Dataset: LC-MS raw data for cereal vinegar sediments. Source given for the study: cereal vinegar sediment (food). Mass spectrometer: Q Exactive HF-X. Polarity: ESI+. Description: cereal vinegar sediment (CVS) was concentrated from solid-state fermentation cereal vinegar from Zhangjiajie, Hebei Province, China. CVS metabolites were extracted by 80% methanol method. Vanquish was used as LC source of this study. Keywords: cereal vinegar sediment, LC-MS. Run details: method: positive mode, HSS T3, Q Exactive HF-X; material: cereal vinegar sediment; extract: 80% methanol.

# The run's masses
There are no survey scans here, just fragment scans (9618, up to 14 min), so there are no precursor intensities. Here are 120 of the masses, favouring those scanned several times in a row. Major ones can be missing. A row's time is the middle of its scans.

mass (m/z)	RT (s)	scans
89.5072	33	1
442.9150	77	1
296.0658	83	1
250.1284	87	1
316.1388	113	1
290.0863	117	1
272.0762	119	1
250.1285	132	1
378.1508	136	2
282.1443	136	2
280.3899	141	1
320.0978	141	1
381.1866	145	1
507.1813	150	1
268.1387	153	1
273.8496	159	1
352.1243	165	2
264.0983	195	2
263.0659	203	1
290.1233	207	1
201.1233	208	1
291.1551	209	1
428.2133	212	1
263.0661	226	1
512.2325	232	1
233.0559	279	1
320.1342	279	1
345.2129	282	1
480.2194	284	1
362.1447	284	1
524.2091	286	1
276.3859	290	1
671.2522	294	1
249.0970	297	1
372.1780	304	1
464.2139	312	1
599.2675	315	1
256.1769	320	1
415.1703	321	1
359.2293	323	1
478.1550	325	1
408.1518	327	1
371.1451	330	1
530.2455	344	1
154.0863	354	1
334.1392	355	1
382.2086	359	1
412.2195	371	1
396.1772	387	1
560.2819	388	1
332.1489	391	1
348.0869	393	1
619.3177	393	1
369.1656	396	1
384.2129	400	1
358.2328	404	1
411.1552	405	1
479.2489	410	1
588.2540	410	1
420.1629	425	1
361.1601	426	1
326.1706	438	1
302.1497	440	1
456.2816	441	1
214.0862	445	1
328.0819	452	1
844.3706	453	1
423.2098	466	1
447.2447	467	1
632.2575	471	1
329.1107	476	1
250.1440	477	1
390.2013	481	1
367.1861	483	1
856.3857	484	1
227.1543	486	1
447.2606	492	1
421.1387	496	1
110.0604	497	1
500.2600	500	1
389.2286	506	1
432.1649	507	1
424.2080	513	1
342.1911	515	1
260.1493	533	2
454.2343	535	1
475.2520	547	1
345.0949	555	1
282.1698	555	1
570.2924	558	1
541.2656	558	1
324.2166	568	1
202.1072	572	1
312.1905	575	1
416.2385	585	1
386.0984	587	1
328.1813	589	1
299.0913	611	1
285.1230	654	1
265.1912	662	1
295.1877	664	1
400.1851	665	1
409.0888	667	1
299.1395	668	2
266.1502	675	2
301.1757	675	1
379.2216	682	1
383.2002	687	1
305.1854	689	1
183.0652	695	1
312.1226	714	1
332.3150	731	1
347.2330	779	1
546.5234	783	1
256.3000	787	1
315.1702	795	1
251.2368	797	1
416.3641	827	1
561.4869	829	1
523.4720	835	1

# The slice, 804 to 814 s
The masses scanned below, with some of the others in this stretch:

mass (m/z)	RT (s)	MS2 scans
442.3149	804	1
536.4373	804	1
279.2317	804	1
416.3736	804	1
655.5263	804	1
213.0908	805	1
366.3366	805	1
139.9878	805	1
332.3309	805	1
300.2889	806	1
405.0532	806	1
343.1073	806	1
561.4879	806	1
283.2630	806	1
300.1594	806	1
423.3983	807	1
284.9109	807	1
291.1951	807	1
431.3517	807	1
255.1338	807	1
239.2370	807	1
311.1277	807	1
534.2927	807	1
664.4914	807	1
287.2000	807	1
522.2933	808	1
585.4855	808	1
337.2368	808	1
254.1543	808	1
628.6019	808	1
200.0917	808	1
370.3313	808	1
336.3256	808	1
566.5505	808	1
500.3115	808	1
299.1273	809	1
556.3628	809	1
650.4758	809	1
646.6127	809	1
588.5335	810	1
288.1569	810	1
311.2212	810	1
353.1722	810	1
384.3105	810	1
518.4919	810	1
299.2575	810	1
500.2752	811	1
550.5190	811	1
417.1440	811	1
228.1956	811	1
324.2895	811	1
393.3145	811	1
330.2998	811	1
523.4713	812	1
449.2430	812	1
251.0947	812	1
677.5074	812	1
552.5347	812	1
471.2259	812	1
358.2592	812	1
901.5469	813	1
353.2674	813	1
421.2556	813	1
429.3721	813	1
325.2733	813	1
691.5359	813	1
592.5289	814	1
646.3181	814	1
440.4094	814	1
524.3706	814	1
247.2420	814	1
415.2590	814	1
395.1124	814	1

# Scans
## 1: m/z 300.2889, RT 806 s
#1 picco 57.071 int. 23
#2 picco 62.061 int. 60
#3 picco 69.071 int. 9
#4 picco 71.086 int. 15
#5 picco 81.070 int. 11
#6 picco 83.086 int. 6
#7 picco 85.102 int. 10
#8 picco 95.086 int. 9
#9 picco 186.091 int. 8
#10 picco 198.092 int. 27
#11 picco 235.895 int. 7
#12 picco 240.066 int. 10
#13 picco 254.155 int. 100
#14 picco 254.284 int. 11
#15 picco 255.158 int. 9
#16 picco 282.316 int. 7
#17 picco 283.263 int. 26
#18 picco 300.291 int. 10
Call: Level 3: NAE 16:0 | C18H37NO2 | [M+H]+. The spectrum gives chain length, not branching or attachment site.
Peaks:
  57.071 C4H9+
  62.061 C2H8NO+
  69.071 C5H9+
  71.086 C5H11+
  81.070 C6H9+
  83.086 C6H11+
  85.102 C6H13+
  95.086 C7H11+
  300.291 precursor

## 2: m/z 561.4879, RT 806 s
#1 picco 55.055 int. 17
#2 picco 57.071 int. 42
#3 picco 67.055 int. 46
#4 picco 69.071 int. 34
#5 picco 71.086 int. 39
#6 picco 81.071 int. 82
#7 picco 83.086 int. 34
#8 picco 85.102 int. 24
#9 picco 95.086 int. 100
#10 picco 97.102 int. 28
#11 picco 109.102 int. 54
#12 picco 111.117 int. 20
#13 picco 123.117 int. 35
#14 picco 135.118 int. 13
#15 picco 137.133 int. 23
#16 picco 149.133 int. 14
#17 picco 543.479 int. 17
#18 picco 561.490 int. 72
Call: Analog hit: DG 34:1 | [M+H-H2O]+ | delta -16.0313 | -CH4. That gives C36H65O4+. The formula is firmer than the structure.
Peaks:
  55.055 C4H7+
  57.071 C4H9+
  67.055 C5H7+
  69.071 C5H9+
  71.086 C5H11+
  81.071 C6H9+
  83.086 C6H11+
  85.102 C6H13+
  95.086 C7H11+
  97.102 C7H13+
  109.102 C8H13+
  111.117 C8H15+
  123.117 C9H15+
  135.118 C10H15+
  137.133 C10H17+
  149.133 C11H17+
  561.490 precursor

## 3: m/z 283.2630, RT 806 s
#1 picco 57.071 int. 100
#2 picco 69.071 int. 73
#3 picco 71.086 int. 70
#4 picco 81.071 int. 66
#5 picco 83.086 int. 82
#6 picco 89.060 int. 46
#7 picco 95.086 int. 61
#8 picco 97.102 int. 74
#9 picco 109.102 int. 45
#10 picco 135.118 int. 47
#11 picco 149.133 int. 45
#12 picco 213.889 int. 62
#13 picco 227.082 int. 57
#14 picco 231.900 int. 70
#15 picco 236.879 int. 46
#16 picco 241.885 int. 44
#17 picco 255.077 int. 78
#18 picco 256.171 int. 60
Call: Appears at about the same time as scan 1, and the two masses fit one molecule, C18H37NO2, as [M+H]+ there and [M+H-NH3]+ here. That would make the ion C18H35O2+.
Peaks:
  57.071 C4H9+
  69.071 C5H9+
  71.086 C5H11+
  81.071 C6H9+
  83.086 C6H11+
  95.086 C7H11+
  97.102 C7H13+
  109.102 C8H13+
  135.118 C10H15+
  149.133 C11H17+

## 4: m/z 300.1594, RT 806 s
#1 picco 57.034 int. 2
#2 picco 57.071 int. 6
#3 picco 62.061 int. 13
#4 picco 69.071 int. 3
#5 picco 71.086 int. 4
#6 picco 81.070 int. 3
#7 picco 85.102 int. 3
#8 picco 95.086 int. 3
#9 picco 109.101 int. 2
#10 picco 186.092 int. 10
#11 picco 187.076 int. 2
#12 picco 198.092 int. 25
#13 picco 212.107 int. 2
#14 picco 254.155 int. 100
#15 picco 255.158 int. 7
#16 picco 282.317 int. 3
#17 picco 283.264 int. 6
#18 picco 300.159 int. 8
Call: Ion formula C18H22NO3+; adduct and structure open. (p = 0.98).
Peaks:
  57.071 C4H9+
  62.061 C2H8NO+
  71.086 C5H11+
  186.092 C12H12NO+
  198.092 C13H12NO+
  254.155 C17H20NO+
  300.159 precursor

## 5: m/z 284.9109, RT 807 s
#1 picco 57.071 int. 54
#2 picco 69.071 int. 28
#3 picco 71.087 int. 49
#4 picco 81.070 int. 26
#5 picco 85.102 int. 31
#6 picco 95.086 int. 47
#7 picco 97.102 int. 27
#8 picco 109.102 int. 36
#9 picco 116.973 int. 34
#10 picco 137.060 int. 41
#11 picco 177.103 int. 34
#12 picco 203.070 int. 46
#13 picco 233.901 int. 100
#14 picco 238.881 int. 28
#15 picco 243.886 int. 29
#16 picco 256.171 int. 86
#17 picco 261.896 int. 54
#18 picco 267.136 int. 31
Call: Fragments with one fitting formula: 81.070 C6H9+, 69.071 C5H9+, 57.071 C4H9+.

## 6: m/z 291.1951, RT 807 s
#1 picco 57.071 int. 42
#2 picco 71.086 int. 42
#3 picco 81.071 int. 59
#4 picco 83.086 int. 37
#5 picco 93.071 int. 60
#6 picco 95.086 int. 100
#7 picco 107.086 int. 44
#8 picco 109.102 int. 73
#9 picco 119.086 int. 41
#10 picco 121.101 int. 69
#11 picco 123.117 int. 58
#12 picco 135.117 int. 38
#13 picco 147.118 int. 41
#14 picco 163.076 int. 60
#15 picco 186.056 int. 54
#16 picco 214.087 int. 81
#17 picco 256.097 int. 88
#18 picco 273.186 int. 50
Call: Ion formula C18H27O3+; adduct and structure open. (p = 0.99).
Peaks:
  57.071 C4H9+
  71.086 C5H11+
  81.071 C6H9+
  83.086 C6H11+
  93.071 C7H9+
  95.086 C7H11+
  107.086 C8H11+
  109.102 C8H13+
  119.086 C9H11+
  121.101 C9H13+
  123.117 C9H15+
  135.117 C10H15+
  147.118 C11H15+
  163.076 C10H11O2+
  273.186 C18H25O2+

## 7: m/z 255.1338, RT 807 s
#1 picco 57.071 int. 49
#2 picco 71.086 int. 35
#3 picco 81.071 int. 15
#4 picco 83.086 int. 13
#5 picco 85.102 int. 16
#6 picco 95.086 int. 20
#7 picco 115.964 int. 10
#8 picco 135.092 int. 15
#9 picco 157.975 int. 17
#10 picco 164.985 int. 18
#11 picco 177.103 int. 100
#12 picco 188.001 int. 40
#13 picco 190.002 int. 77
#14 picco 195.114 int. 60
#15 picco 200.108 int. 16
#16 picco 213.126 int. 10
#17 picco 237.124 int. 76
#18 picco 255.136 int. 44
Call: Likely formula C12H18N2O4 ([M+H]+, ion C12H19N2O4+). (p = 0.93).
Peaks:
  57.071 C4H9+
  71.086 C5H11+
  81.071 C6H9+
  83.086 C6H11+
  85.102 C6H13+
  95.086 C7H11+
  135.092 C8H11N2+
  177.103 C10H13N2O+
  195.114 C10H15N2O2+
  237.124 C12H17N2O3+
  255.136 precursor

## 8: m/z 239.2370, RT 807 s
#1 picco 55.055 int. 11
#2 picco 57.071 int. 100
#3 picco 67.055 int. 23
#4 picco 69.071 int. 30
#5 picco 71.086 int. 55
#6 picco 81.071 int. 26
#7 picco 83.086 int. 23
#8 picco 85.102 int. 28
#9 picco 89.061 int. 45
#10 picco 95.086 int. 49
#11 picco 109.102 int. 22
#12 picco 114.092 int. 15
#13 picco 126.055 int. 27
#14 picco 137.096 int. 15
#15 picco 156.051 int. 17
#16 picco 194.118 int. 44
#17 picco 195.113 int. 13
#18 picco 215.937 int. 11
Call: Ion formula C16H31O+; adduct and structure open. (p = 1.00).
Peaks:
  55.055 C4H7+
  57.071 C4H9+
  67.055 C5H7+
  69.071 C5H9+
  71.086 C5H11+
  81.071 C6H9+
  83.086 C6H11+
  85.102 C6H13+
  95.086 C7H11+
  109.102 C8H13+

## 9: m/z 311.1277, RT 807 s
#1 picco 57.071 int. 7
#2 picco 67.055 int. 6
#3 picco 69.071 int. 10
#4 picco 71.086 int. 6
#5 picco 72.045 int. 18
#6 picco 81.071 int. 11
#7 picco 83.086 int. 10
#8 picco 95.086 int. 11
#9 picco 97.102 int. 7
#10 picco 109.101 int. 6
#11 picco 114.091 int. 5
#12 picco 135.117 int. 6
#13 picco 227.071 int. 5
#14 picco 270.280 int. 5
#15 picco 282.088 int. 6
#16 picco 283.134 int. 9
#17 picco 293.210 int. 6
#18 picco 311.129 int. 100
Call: Best ion formula, uncertain: C19H19O4+. The call may need more than this one scan. (p = 0.78).
Peaks:
  57.071 C4H9+
  67.055 C5H7+
  69.071 C5H9+
  71.086 C5H11+
  81.071 C6H9+
  83.086 C6H11+
  95.086 C7H11+
  97.102 C7H13+
  109.101 C8H13+
  227.071 C14H11O3+
  283.134 C18H19O3+
  311.129 precursor
Structure candidates for C19H18O4 [M+H]+, most likely first:
  13% O=C1CCc2ccc(O)c(c2)-c2cc(ccc2O)CCC2OC12
  5% O=C1C=CCCc2ccc(O)c(c2)-c2cc(ccc2O)CC1O
  3% O=C1Cc2ccc(O)c(c2)-c2cc(ccc2O)CCCC2OC12
  79% none of these

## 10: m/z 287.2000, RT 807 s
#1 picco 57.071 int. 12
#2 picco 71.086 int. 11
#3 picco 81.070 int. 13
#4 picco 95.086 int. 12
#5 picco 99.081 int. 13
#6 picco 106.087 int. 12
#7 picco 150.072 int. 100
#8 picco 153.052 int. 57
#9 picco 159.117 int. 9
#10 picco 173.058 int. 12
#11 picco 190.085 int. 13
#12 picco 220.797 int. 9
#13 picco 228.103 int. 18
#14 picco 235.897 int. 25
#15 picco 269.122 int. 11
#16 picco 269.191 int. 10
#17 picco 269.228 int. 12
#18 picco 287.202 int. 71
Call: Fragments with one fitting formula: 159.117 C12H15+, 99.081 C6H11O+, 95.086 C7H11+, 81.070 C6H9+, 71.086 C5H11+, 57.071 C4H9+.

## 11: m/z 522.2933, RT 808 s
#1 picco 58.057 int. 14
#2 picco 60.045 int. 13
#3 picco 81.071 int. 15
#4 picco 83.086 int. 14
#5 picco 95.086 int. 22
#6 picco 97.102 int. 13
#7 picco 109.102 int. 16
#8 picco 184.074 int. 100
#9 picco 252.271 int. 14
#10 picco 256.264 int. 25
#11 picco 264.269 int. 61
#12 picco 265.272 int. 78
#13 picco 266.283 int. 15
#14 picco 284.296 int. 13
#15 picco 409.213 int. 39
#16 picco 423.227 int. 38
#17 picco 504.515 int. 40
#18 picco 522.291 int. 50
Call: Fragments with one fitting formula: 109.102 C8H13+, 97.102 C7H13+, 95.086 C7H11+, 83.086 C6H11+, 81.071 C6H9+, 60.045 C2H6NO+.

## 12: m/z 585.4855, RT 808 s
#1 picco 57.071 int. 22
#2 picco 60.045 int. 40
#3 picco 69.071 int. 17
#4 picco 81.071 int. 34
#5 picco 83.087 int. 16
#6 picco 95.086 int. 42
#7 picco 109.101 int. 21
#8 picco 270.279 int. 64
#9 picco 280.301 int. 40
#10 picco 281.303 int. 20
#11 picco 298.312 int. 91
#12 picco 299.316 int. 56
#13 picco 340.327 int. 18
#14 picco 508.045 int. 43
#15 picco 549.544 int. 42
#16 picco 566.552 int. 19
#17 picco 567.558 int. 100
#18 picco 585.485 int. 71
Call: Fragments with one fitting formula: 109.101 C8H13+, 95.086 C7H11+, 81.071 C6H9+, 69.071 C5H9+, 60.045 C2H6NO+, 57.071 C4H9+.

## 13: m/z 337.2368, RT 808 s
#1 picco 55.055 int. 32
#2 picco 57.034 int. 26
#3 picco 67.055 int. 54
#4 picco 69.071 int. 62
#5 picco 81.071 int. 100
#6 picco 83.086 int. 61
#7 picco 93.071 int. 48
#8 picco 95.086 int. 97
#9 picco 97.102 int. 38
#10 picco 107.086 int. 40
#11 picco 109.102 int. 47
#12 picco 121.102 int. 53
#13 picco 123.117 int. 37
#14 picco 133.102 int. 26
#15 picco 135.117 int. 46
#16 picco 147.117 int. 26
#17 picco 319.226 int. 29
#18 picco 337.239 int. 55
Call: The ion is best explained as C20H33O4+.
Peaks:
  55.055 C4H7+
  57.034 C3H5O+
  67.055 C5H7+
  69.071 C5H9+
  81.071 C6H9+
  83.086 C6H11+
  93.071 C7H9+
  95.086 C7H11+
  97.102 C7H13+
  107.086 C8H11+
  109.102 C8H13+
  121.102 C9H13+
  123.117 C9H15+
  133.102 C10H13+
  135.117 C10H15+
  147.117 C11H15+
  337.239 precursor

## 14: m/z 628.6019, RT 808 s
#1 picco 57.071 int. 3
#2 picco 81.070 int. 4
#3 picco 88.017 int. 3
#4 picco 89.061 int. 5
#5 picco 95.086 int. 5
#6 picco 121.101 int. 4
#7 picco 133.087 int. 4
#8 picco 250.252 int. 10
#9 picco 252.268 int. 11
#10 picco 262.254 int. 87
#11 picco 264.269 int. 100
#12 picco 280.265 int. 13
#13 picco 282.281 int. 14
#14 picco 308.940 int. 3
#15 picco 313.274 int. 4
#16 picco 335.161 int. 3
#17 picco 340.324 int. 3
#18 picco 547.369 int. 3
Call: Fragments are those of a ceramide. Mass fits Cer 42:3;O2, C42H79NO3, as [M+H-H2O]+.
Peaks:
  95.086 C7H11+
  262.254 C18H32N+
  264.269 C18H34N+
  280.265 C18H34NO+
  282.281 C18H36NO+

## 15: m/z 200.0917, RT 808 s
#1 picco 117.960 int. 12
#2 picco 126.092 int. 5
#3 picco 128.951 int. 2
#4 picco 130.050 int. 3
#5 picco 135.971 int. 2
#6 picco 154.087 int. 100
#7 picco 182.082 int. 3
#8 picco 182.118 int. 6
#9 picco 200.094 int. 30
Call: Ion formula C9H14NO4+; adduct and structure open. (p = 1.00). Likely class: Carboxylic acids and derivatives.
Peaks:
  126.092 C7H12NO+
  154.087 C8H12NO2+
  200.094 precursor

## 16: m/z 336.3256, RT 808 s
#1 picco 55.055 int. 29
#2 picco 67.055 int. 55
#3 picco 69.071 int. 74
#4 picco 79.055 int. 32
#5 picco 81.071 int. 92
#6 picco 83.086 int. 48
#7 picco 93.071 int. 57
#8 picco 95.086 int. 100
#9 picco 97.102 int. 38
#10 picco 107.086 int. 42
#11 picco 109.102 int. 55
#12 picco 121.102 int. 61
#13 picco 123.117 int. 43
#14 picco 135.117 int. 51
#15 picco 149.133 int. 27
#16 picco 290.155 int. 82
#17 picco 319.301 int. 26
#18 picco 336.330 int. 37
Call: A weak lead: FA 22:2 amide, C22H41NO, [M+H]+. (p = 0.59).
Peaks:
  55.055 C4H7+
  67.055 C5H7+
  69.071 C5H9+
  79.055 C6H7+
  81.071 C6H9+
  83.086 C6H11+
  93.071 C7H9+
  95.086 C7H11+
  97.102 C7H13+
  107.086 C8H11+
  109.102 C8H13+
  121.102 C9H13+
  123.117 C9H15+
  135.117 C10H15+
  149.133 C11H17+
  319.301 C22H39O+
  336.330 precursor

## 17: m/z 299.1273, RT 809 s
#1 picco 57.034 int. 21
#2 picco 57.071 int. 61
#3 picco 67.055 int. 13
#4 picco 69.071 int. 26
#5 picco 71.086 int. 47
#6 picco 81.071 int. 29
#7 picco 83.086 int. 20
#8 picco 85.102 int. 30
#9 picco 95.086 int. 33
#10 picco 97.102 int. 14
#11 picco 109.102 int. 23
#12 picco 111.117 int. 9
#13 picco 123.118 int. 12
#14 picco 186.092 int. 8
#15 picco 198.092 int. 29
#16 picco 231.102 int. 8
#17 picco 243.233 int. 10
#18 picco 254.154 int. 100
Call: Best ion formula, uncertain: C18H19O4+. (p = 0.72).
Peaks:
  57.034 C3H5O+
  57.071 C4H9+
  67.055 C5H7+
  69.071 C5H9+
  71.086 C5H11+
  81.071 C6H9+
  83.086 C6H11+
  85.102 C6H13+
  95.086 C7H11+
  97.102 C7H13+
  109.102 C8H13+
  231.102 C14H15O3+

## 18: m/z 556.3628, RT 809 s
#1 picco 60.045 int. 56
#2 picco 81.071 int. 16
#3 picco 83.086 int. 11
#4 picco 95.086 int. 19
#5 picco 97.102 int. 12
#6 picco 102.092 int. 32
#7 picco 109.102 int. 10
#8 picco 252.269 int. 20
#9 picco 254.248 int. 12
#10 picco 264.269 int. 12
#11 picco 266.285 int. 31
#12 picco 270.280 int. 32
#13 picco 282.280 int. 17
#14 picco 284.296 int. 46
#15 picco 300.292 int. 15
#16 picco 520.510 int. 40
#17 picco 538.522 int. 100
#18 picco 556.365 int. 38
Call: Best ion formula, uncertain: C33H50NO6+. The call may need more than this one scan. (p = 0.64).
Peaks:
  60.045 C2H6NO+
  81.071 C6H9+
  83.086 C6H11+
  95.086 C7H11+
  97.102 C7H13+
  102.092 C5H12NO+
  109.102 C8H13+
  252.269 C17H34N+
  264.269 C18H34N+
  266.285 C18H36N+
  270.280 C17H36NO+
  282.280 C18H36NO+
  284.296 C18H38NO+
  300.292 C18H38NO2+
  556.365 precursor

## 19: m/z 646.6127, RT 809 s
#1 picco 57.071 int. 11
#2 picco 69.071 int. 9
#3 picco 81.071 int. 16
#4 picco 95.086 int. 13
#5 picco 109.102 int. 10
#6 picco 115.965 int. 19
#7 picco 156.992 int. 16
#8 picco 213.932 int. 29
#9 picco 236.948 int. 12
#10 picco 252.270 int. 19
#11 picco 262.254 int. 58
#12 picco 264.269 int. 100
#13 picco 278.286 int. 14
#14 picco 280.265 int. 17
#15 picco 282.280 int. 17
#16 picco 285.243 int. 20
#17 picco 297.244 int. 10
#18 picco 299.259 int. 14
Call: Appears at about the same time as scan 14, and the two masses fit one molecule, C42H79NO3, as [M+H-H2O]+ there and [M+H]+ here. [M+H]+ of Cer 42:3;O2, C42H79NO3 (rule-based lipid annotation).
Peaks:
  57.071 C4H9+
  69.071 C5H9+
  81.071 C6H9+
  95.086 C7H11+
  109.102 C8H13+
  252.270 C17H34N+
  262.254 C18H32N+
  264.269 C18H34N+
  278.286 C19H36N+
  280.265 C18H34NO+
  282.280 C18H36NO+
  285.243 C17H33O3+
  297.244 C18H33O3+
  299.259 C18H35O3+

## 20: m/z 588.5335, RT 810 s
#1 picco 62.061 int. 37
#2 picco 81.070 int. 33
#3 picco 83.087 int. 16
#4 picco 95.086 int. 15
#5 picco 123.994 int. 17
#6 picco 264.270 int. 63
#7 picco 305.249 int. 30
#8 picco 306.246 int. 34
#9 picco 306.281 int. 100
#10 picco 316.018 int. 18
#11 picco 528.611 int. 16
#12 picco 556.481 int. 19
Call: Probably Cer 36:1;O2, C36H71NO3, as [M+Na]+. This ion alone may not settle the call. (p = 0.74).
Peaks:
  62.061 C2H8NO+
  81.070 C6H9+
  83.087 C6H11+
  95.086 C7H11+
  264.270 C18H34N+
  305.249 C20H33O2+
  306.281 C20H36NO+

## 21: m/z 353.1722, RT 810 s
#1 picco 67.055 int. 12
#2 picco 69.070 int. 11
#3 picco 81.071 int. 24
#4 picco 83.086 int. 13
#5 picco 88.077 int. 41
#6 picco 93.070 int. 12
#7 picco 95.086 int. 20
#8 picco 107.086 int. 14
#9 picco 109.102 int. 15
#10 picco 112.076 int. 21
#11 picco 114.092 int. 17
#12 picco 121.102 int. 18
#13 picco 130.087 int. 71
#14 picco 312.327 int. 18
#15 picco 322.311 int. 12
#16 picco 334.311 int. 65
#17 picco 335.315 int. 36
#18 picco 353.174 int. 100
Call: Fragments with one fitting formula: 130.087 C6H12NO2+, 121.102 C9H13+, 114.092 C6H12NO+, 112.076 C6H10NO+, 109.102 C8H13+, 107.086 C8H11+, 95.086 C7H11+, 93.070 C7H9+, 88.077 C4H10NO+, 83.086 C6H11+, 81.071 C6H9+, 69.070 C5H9+, 67.055 C5H7+.

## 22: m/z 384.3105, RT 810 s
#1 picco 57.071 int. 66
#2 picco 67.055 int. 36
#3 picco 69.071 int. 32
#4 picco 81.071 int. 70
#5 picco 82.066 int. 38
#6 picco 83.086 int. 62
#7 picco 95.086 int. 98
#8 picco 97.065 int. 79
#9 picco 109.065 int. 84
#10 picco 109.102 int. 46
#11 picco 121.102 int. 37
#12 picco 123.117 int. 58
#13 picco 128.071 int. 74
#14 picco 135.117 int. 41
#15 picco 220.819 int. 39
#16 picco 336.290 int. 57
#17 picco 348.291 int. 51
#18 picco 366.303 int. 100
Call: Ion formula C22H42NO4+; adduct and structure open. (p = 0.94).
Peaks:
  57.071 C4H9+
  67.055 C5H7+
  69.071 C5H9+
  81.071 C6H9+
  82.066 C5H8N+
  83.086 C6H11+
  95.086 C7H11+
  97.065 C6H9O+
  109.065 C7H9O+
  109.102 C8H13+
  121.102 C9H13+
  123.117 C9H15+
  128.071 C6H10NO2+
  135.117 C10H15+
  336.290 C21H38NO2+
  348.291 C22H38NO2+
  366.303 C22H40NO3+

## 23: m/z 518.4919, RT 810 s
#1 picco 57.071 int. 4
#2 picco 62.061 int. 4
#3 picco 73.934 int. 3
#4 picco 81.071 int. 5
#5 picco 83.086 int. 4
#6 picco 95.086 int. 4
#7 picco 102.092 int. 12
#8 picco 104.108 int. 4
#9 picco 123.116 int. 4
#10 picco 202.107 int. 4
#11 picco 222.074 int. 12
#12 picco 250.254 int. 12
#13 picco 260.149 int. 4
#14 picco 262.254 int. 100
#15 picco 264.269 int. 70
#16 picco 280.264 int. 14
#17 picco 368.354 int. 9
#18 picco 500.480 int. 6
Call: Fragments are those of a ceramide. Mass fits Cer 34:2;O2, C34H65NO3, as [M+H-H2O]+.
Peaks:
  57.071 C4H9+
  62.061 C2H8NO+
  81.071 C6H9+
  83.086 C6H11+
  95.086 C7H11+
  102.092 C5H12NO+
  250.254 C17H32N+
  262.254 C18H32N+
  264.269 C18H34N+
  280.264 C18H34NO+
  368.354 C23H46NO2+

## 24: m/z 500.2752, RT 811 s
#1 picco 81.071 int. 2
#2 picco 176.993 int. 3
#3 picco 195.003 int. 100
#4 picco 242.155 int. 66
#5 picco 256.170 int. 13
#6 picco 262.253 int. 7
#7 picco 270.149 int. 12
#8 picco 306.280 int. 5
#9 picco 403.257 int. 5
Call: Likely formula C23H44NO7P ([M+Na]+, ion C23H44NNaO7P+). A better scan would help confirm this. (p = 0.74).
Peaks:
  195.003 C3H9NaO6P+
  242.155 C16H20NO+
  256.170 C17H22NO+
  262.253 C18H32N+
  270.149 C17H20NO2+
  306.280 C20H36NO+
Structure candidates for C23H44NO7P [M+Na]+, most likely first:
  17% GP-NAE 18:2, CCCCCC=CCC=CCCCCCCCC(=O)NCCOP(=O)(O)OCC(O)CO
  83% none of these

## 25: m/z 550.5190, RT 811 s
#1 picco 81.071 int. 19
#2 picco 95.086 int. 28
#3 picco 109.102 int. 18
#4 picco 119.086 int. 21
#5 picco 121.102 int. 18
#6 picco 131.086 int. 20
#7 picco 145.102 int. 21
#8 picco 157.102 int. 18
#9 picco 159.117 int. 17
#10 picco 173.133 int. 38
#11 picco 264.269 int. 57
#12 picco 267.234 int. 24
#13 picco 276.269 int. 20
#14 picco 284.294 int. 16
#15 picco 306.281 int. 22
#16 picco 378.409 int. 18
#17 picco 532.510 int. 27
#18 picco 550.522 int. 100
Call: Level 3: Cer 35:2;O2 | C35H67NO3 | [M+H]+.
Peaks:
  81.071 C6H9+
  95.086 C7H11+
  109.102 C8H13+
  119.086 C9H11+
  121.102 C9H13+
  131.086 C10H11+
  145.102 C11H13+
  157.102 C12H13+
  159.117 C12H15+
  173.133 C13H17+
  264.269 C18H34N+
  267.234 C17H31O2+
  276.269 C19H34N+
  306.281 C20H36NO+
  532.510 C35H66NO2+
  550.522 precursor

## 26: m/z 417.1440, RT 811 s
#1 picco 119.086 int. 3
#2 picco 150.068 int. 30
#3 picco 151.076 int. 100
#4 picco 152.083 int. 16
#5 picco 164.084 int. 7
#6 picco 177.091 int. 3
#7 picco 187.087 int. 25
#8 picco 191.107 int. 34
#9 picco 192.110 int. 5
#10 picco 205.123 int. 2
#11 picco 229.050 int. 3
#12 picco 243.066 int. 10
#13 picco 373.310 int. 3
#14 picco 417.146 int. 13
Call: Formula candidates: C16H25N4O7S+, score 0.16. Fragments with one fitting formula: 152.083 C7H10N3O+.

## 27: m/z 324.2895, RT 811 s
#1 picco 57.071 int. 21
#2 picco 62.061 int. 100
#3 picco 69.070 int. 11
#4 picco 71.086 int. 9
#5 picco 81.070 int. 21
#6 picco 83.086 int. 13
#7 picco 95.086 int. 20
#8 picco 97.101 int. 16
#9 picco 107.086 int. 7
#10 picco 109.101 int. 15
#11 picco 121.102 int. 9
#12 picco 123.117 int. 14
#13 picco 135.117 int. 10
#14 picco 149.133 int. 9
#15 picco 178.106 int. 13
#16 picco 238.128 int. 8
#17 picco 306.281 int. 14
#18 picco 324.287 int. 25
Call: NAE 18:2, C20H37NO2, [M+H]+; N-acylethanolamine by its class-specific fragments.
Peaks:
  57.071 C4H9+
  62.061 C2H8NO+
  69.070 C5H9+
  71.086 C5H11+
  81.070 C6H9+
  83.086 C6H11+
  95.086 C7H11+
  97.101 C7H13+
  107.086 C8H11+
  109.101 C8H13+
  121.102 C9H13+
  123.117 C9H15+
  135.117 C10H15+
  149.133 C11H17+
  306.281 C20H36NO+

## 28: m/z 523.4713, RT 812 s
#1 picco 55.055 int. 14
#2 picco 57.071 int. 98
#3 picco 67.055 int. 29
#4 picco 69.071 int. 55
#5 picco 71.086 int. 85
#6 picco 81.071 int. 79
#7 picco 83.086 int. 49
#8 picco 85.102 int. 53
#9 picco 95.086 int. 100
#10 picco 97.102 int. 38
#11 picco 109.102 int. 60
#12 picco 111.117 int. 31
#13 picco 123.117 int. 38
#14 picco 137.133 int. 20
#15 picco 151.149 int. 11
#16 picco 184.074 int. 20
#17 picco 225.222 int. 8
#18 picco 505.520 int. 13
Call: Ion formula C33H63O4+; adduct and structure open. (p = 1.00).
Peaks:
  55.055 C4H7+
  57.071 C4H9+
  67.055 C5H7+
  69.071 C5H9+
  71.086 C5H11+
  81.071 C6H9+
  83.086 C6H11+
  85.102 C6H13+
  95.086 C7H11+
  97.102 C7H13+
  109.102 C8H13+
  111.117 C8H15+
  123.117 C9H15+
  137.133 C10H17+
  151.149 C11H19+
  225.222 C15H29O+

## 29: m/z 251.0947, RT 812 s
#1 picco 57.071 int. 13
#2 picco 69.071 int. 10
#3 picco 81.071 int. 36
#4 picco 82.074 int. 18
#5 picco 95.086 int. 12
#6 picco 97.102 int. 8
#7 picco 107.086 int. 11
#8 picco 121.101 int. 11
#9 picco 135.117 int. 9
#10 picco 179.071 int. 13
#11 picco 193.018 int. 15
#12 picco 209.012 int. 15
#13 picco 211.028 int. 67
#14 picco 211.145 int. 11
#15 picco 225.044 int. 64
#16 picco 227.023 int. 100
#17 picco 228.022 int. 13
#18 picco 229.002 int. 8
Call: Fragments with one fitting formula: 135.117 C10H15+, 121.101 C9H13+, 107.086 C8H11+, 97.102 C7H13+, 95.086 C7H11+, 81.071 C6H9+, 69.071 C5H9+, 57.071 C4H9+.

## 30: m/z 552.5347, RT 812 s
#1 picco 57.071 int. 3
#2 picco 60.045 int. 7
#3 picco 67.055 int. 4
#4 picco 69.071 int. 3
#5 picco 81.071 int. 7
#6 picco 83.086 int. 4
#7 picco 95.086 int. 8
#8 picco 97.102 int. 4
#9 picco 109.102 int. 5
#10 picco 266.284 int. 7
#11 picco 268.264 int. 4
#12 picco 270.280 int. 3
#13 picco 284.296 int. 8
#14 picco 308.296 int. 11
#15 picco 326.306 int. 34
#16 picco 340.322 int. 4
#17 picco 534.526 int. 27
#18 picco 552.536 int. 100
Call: Ion formula C35H70NO3+; adduct and structure open. (p = 1.00).
Peaks:
  57.071 C4H9+
  60.045 C2H6NO+
  67.055 C5H7+
  69.071 C5H9+
  81.071 C6H9+
  83.086 C6H11+
  95.086 C7H11+
  97.102 C7H13+
  109.102 C8H13+
  266.284 C18H36N+
  268.264 C17H34NO+
  270.280 C17H36NO+
  284.296 C18H38NO+
  308.296 C20H38NO+
  326.306 C20H40NO2+
  340.322 C21H42NO2+
  534.526 C35H68NO2+
  552.536 precursor

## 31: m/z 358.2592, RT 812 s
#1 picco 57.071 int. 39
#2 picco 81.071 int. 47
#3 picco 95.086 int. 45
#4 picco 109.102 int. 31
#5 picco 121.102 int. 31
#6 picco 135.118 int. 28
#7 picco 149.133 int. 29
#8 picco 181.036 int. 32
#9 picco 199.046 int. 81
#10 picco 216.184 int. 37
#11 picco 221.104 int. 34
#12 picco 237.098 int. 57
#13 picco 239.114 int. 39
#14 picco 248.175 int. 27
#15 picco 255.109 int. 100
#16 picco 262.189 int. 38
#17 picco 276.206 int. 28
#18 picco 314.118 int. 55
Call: Best ion formula, uncertain: C19H36NO5+. A better scan would help confirm this.

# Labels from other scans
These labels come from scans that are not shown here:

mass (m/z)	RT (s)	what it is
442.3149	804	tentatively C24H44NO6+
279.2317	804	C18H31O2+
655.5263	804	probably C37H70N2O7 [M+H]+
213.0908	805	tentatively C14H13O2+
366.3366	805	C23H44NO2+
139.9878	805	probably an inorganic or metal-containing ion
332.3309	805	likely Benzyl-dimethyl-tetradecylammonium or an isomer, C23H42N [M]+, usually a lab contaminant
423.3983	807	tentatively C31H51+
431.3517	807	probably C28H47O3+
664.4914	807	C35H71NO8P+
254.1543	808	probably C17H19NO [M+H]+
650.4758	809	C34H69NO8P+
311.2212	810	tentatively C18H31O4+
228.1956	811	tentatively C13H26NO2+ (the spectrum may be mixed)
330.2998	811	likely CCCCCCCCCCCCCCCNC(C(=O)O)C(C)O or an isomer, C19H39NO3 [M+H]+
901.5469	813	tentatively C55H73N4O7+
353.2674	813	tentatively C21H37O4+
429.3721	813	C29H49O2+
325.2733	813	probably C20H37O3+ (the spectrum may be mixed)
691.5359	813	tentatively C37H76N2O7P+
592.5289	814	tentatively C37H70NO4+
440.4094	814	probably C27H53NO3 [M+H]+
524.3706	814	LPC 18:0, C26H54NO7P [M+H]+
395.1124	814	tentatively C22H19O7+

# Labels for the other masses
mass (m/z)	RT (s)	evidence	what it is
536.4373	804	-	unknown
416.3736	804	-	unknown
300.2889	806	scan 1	NAE 16:0, C18H37NO2 [M+H]+
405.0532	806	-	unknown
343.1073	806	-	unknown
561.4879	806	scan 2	C36H65O4+
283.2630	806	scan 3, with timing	probably [M+H-NH3]+ of the molecule that gives 300.2889 (NAE 16:0)
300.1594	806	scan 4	C18H22NO3+
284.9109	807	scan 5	unknown
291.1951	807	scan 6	C18H27O3+
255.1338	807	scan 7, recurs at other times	probably C12H18N2O4 [M+H]+ (perhaps background, or a peak's tail)
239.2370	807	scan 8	C16H31O+
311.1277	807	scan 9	tentatively C19H19O4+
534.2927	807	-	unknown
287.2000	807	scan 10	unknown
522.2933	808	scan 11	unknown
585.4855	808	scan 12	unknown
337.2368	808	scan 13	C20H33O4+
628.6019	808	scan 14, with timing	probably [M+H-H2O]+ of the molecule that gives 646.6127 (Cer 42:3;O2)
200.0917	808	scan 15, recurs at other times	C9H14NO4+ (perhaps background, or a peak's tail)
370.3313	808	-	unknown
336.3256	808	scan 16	tentatively FA 22:2 amide, C22H41NO [M+H]+, usually a lab contaminant
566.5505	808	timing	probably [M+H]+ of the molecule that gives 588.5335 (likely Cer 36:1;O2)
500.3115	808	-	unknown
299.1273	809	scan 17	tentatively C18H19O4+
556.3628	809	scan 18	tentatively C33H50NO6+
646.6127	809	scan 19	Cer 42:3;O2, C42H79NO3 [M+H]+
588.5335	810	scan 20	likely Cer 36:1;O2, C36H71NO3 [M+Na]+
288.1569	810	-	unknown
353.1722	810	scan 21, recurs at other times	unknown (perhaps background, or a peak's tail)
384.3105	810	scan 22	C22H42NO4+
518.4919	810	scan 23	Cer 34:2;O2, C34H65NO3 [M+H-H2O]+
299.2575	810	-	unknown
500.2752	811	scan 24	probably C23H44NO7P [M+Na]+
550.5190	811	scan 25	Cer 35:2;O2, C35H67NO3 [M+H]+
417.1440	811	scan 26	unknown
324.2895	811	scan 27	NAE 18:2, C20H37NO2 [M+H]+
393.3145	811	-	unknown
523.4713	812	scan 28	C33H63O4+
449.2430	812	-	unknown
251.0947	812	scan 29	unknown
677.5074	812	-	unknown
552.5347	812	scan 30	C35H70NO3+
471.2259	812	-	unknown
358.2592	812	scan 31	tentatively C19H36NO5+
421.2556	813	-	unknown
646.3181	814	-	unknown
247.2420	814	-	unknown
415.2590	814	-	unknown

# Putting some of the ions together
- At 806 s, 2 masses probably come from one molecule, NAE 16:0 (C18H37NO2): 300.2889 [M+H]+ and 283.2630 [M+H-NH3]+.
- At 809 s, 2 masses probably come from one molecule, Cer 42:3;O2 (C42H79NO3): 646.6127 [M+H]+ and 628.6019 [M+H-H2O]+.
- At 810 s, 2 masses probably come from one molecule, likely Cer 36:1;O2 (C36H71NO3): 588.5335 [M+Na]+ and 566.5505 [M+H]+.